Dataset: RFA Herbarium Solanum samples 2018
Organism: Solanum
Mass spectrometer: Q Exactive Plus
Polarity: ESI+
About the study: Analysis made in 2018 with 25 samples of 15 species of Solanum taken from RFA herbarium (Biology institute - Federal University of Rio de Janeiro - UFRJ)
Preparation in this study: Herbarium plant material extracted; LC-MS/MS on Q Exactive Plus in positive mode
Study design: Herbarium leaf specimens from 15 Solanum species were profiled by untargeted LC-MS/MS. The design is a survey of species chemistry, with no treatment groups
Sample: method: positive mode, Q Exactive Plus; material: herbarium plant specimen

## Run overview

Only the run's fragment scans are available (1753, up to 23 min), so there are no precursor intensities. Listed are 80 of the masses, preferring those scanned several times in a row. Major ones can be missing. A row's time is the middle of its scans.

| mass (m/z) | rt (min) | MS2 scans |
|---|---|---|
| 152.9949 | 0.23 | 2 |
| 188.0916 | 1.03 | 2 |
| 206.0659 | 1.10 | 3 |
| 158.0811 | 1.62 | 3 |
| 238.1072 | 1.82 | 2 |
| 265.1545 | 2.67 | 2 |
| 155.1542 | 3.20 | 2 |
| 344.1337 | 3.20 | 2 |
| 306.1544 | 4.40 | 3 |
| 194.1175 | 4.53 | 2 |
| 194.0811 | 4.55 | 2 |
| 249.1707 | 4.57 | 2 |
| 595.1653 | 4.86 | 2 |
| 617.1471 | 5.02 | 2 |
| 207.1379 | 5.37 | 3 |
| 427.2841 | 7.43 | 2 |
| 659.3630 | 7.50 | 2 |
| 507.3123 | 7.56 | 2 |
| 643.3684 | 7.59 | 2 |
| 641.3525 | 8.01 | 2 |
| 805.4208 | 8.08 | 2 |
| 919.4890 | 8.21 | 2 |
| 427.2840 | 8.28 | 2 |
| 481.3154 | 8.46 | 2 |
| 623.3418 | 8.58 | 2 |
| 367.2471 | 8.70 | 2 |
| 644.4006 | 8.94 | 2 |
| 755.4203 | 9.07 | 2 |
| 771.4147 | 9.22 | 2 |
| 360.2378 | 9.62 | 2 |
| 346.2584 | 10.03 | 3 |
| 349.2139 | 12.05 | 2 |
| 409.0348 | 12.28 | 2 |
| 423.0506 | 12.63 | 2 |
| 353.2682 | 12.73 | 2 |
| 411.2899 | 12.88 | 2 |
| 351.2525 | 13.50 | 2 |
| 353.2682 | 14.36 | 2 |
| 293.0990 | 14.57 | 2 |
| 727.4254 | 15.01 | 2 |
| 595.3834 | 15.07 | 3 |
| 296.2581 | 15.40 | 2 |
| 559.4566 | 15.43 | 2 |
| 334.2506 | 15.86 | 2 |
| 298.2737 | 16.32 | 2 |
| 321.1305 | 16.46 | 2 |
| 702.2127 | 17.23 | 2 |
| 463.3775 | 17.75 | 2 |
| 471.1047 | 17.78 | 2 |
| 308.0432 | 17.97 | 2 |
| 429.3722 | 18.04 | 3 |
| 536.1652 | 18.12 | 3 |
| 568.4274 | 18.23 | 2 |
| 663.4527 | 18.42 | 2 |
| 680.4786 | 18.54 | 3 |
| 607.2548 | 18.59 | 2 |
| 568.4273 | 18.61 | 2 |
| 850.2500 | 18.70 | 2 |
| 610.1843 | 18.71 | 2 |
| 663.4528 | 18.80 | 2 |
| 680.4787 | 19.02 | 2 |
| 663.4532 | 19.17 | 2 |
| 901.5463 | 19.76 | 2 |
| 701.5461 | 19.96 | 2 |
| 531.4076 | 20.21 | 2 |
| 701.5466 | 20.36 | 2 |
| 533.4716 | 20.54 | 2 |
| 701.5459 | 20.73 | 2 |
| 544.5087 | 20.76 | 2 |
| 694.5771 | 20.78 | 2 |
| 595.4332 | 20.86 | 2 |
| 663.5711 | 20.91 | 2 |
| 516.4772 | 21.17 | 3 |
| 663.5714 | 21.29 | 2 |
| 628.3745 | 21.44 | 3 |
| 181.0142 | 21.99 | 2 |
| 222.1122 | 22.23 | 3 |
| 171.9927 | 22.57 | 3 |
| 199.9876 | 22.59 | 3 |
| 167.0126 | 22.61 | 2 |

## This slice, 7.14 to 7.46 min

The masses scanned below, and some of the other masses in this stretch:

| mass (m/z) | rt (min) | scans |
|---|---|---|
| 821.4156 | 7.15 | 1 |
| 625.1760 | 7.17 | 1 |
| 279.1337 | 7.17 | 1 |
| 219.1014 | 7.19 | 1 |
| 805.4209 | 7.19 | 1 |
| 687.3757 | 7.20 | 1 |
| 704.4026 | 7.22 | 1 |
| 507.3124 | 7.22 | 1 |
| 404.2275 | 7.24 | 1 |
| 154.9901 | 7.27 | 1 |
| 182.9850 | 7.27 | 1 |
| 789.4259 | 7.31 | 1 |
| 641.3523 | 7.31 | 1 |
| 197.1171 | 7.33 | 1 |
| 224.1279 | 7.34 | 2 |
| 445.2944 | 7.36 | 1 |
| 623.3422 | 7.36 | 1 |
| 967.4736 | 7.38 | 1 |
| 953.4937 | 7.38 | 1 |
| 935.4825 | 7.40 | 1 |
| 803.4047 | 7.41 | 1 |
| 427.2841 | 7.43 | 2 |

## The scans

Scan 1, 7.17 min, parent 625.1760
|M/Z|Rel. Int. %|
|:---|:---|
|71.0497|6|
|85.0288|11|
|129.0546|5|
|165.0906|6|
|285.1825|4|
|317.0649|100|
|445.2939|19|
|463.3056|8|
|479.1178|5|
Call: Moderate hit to isorhamnetin-3-O-rutinoside, O(C)c1cc(-c2oc3cc(O)cc(O)c3c(=O)c2OC2OC(COC3OC(C)C(O)C(O)C3O)C(O)C(O)C2O)ccc1O; C28H32O16 as [M+H]+. The formula is firmer than the structure. The spectrum does not separate it from Isorhamnetin 3-O-neohesperidoside (COc1cc(-c2oc3cc(O)cc(O)c3c(=O)c2OC2OC(CO)C(O)C(O)C2OC2OC(C)C(O)C(O)C2O)ccc1O).

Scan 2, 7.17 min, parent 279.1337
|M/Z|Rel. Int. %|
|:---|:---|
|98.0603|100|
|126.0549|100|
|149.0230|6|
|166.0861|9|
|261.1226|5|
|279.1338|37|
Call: Fragments: 126.0549 C6H8NO2+, 98.0603 C5H8NO+. C14H19N2O4+; most likely C14H18N2O4 as [M+H]+. No structure assigned.

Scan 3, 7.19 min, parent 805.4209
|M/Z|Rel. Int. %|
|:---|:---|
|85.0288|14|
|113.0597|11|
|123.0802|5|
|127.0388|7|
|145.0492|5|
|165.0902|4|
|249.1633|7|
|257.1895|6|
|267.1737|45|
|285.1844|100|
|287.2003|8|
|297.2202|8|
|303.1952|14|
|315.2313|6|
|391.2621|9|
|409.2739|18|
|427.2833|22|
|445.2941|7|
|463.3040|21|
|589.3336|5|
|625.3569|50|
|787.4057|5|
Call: Assigned product ions: 625.3569 C33H53O11+, 285.1844 C19H25O2+, 267.1737 C19H23O+. C39H65O17+; most likely C39H64O17 as [M+H]+. No structure assigned. Likely class: Steroids and steroid derivatives.
Possible structures for C39H64O17 [M+H]+ (probability): C=C(CCC1(O)OC2CC3C4CC(O)C5(O)CC(OC6OC(CO)C(O)C(O)C6O)CC(O)C5(C)C4CCC3(C)C2C1C)COC1OC(CO)C(O)C(O)C1O (in silico), p=14% | C=C(CCC1(O)OC2CC3C4CC(O)C5CC(OC6OC(CO)C(O)C(O)C6O)CC(O)C5(CO)C4CCC3(C)C2C1C)COC1OC(CO)C(O)C(O)C1O (in silico), p=3% | something else, p=83%

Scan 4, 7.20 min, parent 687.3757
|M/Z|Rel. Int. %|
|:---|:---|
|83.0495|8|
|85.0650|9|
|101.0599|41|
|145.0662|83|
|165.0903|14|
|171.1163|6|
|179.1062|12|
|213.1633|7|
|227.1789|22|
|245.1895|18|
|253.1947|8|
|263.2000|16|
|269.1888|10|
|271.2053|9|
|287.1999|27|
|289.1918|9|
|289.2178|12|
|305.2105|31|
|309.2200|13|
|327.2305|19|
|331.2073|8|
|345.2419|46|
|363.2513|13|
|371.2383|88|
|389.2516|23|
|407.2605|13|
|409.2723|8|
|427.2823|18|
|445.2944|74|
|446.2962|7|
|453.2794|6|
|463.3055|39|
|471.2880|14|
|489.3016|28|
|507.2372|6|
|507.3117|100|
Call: Mass differences fit C6H12O6 to 507.3117. Low-mass fragments fit 171.1163 C13H15+, 101.0599 C5H9O2+, 85.0650 C5H9O+, 83.0495 C5H7O+. No confident formula. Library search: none.

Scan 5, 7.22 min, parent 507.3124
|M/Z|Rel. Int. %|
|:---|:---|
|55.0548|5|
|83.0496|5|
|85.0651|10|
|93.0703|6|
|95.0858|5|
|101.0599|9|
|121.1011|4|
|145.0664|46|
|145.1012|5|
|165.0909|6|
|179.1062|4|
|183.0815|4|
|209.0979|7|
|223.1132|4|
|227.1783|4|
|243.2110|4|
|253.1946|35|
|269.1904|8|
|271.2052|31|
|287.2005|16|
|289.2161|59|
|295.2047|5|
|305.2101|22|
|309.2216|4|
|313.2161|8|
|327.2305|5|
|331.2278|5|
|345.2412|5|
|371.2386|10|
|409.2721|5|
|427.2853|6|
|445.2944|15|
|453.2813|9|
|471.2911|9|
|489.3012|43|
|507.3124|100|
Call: Mass differences fit H2O to 489.3012, 2 H2O to 471.2911, 3 H2O to 453.2813. Low-mass fragments fit 165.0909 C10H13O2+, 145.1012 C11H13+, 101.0599 C5H9O2+, 93.0703 C7H9+, 85.0651 C5H9O+. No confident formula. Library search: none.

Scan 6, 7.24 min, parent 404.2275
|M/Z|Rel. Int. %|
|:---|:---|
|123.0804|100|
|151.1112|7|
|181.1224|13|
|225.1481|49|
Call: Fragments: 225.1481 C13H21O3+, 123.0804 C8H11O+. C19H34NO8+; most likely C19H30O8 as [M+NH4]+. No structure assigned.
Possible structures for C19H30O8 [M+NH4]+ (probability): CC1=CC(=O)CC(C)(C)C1C1OC1C(C)OC1OC(CO)C(O)C(O)C1O (in silico), p=7% | CC(=O)CCC1=C(C)C(=O)C(OC2OC(CO)C(O)C(O)C2O)CC1(C)C, p=6% | something else, p=87%

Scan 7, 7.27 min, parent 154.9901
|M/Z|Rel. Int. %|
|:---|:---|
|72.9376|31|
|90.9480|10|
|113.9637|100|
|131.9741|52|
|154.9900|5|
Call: Reads as inorganic or metal-containing ion.

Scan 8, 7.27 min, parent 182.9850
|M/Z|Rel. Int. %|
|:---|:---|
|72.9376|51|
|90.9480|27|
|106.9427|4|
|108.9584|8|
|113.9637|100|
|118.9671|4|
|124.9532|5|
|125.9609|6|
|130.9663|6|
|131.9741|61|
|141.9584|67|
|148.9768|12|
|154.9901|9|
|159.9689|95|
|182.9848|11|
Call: Reads as inorganic or metal-containing ion.

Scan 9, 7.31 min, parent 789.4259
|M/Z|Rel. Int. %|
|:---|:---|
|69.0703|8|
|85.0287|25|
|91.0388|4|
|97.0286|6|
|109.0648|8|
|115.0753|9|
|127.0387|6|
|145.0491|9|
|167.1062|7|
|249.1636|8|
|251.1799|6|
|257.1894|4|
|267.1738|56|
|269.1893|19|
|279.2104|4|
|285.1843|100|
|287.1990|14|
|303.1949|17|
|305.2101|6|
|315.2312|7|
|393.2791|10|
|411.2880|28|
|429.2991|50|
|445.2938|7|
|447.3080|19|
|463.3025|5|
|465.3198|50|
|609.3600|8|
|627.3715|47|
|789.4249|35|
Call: Mass differences fit C12H20O10 to 465.3198. C39H65O16+; most likely C39H64O16 as [M+H]+. No structure assigned. Likely class: Steroids and steroid derivatives.

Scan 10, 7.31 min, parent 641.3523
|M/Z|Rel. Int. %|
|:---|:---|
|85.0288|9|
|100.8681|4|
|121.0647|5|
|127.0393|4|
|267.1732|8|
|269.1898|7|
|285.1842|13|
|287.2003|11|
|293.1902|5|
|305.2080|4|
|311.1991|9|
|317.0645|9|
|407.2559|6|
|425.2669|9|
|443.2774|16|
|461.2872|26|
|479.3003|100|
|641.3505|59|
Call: Mass differences fit C6H10O5 to 479.3003. Fragments: 479.3003 C27H43O7+, 285.1842 C19H25O2+. C33H53O12+; most likely C33H52O12 as [M+H]+. No structure assigned.

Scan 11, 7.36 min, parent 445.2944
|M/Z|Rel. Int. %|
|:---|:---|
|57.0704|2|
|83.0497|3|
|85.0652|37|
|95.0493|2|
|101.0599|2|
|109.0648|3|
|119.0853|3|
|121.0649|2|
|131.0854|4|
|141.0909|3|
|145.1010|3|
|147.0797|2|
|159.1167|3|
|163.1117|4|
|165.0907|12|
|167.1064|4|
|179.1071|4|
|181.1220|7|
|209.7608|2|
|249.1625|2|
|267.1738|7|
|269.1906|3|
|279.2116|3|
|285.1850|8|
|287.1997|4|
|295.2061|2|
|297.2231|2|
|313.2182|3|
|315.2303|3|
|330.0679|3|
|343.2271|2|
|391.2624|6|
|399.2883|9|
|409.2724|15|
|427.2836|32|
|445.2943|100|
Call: Assigned ions: 427.2836 C27H39O4+, 409.2724 C27H37O3+, 85.0652 C5H9O+. Composition C27H41O5+; not identified further.

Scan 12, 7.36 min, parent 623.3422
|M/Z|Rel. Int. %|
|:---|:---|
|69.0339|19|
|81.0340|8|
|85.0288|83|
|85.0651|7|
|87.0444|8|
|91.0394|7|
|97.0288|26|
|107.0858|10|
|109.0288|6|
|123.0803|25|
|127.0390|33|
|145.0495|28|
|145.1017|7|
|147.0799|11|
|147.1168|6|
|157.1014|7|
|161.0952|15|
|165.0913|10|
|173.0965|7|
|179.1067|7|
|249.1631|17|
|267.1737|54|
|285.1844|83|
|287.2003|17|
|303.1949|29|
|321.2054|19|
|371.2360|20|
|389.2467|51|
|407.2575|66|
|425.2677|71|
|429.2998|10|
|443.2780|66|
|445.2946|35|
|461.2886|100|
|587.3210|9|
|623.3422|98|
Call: Peaks explained: 461.2886 C27H41O6+, 443.2780 C27H39O5+, 425.2677 C27H37O4+, 285.1844 C19H25O2+, 267.1737 C19H23O+, 85.0288 C4H5O2+. C33H51O11+; most likely C33H50O11 as [M+H]+. No structure assigned.

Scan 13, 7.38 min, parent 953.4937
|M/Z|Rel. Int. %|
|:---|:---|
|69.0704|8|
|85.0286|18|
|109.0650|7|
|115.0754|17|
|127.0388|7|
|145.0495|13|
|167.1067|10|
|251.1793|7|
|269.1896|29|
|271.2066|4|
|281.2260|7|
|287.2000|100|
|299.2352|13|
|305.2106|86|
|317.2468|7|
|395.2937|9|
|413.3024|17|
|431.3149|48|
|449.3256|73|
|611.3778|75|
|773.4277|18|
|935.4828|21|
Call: C45H77O21+; most likely C45H76O21 as [M+H]+. No structure assigned. Likely class: Steroids and steroid derivatives.
Possible structures for C45H76O21 [M+H]+ (probability): CC(CCC1(O)OC2CC3C4CCC5(O)CC(OC6OC(CO)C(OC7OC(CO)C(O)C(O)C7O)C(O)C6O)C(O)CC5(C)C4CCC3(C)C2C1C)COC1OC(CO)C(O)C(O)C1O, p=18% | CC(CCC1(O)OC2CC3C4CCC5CC(O)C(O)CC5(C)C4CC(OC4OC(CO)C(O)C(OC5OC(CO)C(O)C(O)C5O)C4O)C3(C)C2C1C)COC1OC(CO)C(O)C(O)C1O, p=16% | something else, p=66%

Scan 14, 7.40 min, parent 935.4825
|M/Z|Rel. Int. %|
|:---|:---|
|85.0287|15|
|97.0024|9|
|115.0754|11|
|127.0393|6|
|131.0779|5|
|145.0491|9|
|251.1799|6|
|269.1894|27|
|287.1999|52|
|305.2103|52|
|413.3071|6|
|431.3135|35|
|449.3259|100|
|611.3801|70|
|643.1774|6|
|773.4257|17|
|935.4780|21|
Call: Elutes with scan 13, and the two masses fit one molecule, C45H76O21, as [M+H]+ there and [M+H-H2O]+ here. So this ion is probably C45H75O20+.
Possible structures (probability): CC1CCC2(OC1)OC1C(O)C3C4CCC5CC(OC6OC(CO)C(OC7OC(CO)C(O)C(O)C7OC7OC(CO)C(O)C(O)C7O)C(O)C6O)C(O)CC5(C)C4CCC3(C)C1C2C as [M+H]+, p=13% | Ampeloside Bs1, CC1CCC2(OC1)OC1CC3C4CC(O)C5CC(OC6OC(CO)C(OC7OC(CO)C(O)C(OC8OC(CO)C(O)C(O)C8O)C7O)C(O)C6O)C(O)CC5(C)C4CCC3(C)C1C2C as [M+H]+, p=6% | Ampeloside Bf2, CC(CCC1(O)OC2CC3C4CC(O)C5CC(OC6OC(CO)C(OC7OC(CO)C(O)C(O)C7O)C(O)C6O)C(O)CC5(C)C4CCC3(C)C2C1C)COC1OC(CO)C(O)C(O)C1O as [M+H-H2O]+, p=3% | something else, p=78%

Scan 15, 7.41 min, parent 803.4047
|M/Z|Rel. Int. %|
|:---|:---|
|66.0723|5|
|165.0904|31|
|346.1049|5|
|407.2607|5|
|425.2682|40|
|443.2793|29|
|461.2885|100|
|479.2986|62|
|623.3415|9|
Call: Mass differences fit C12H20O10 to 479.2986. C39H63O17+; most likely C39H62O17 as [M+H]+. No structure assigned. Likely class: Steroids and steroid derivatives.

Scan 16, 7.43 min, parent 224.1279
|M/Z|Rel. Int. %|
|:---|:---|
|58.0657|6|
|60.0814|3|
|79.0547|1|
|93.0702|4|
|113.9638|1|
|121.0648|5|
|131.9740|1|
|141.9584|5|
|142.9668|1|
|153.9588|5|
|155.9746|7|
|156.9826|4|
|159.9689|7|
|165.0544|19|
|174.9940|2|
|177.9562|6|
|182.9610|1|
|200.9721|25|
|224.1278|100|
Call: Mass differences fit C3H9N to 165.0544. Fragments: 165.0544 C9H9O3+, 121.0648 C8H9O+, 93.0702 C7H9+, 58.0657 C3H8N+. Tentative composition C12H18NO3+.

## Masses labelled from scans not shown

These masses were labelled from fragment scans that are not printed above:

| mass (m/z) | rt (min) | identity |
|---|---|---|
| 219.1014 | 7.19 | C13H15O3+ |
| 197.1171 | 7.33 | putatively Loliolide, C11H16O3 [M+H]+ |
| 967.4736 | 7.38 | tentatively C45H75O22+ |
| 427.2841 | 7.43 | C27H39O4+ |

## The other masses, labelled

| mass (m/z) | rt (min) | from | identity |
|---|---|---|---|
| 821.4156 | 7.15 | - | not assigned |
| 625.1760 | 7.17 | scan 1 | tentatively isorhamnetin-3-O-rutinoside or an isomer, C28H32O16 [M+H]+ |
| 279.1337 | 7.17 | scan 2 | probably C14H18N2O4 [M+H]+ |
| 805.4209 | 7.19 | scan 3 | probably C39H64O17 [M+H]+ |
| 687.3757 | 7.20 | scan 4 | not assigned |
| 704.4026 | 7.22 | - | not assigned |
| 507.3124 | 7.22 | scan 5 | not assigned |
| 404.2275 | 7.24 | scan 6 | probably C19H30O8 [M+NH4]+ |
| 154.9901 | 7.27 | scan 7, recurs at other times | probably an inorganic or metal-containing ion (perhaps background, or a peak's tail) |
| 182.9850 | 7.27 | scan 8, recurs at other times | probably an inorganic or metal-containing ion (perhaps background, or a peak's tail) |
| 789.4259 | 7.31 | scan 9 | probably C39H64O16 [M+H]+ |
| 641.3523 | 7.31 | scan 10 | probably C33H52O12 [M+H]+ |
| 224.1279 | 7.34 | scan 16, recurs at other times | tentatively C12H18NO3+ (perhaps background, or a peak's tail) |
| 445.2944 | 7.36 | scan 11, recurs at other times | C27H41O5+ (perhaps background, or a peak's tail) |
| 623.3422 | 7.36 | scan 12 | probably C33H50O11 [M+H]+ |
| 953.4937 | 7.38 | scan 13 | probably C45H76O21 [M+H]+ |
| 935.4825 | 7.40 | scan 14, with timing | probably [M+H-H2O]+ of the molecule that gives 953.4937 (C45H76O21) |
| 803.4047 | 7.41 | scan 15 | probably C39H62O17 [M+H]+ |

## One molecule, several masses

- At 7.38 min, 2 masses probably come from one molecule, C45H76O21: 953.4937 [M+H]+ and 935.4825 [M+H-H2O]+.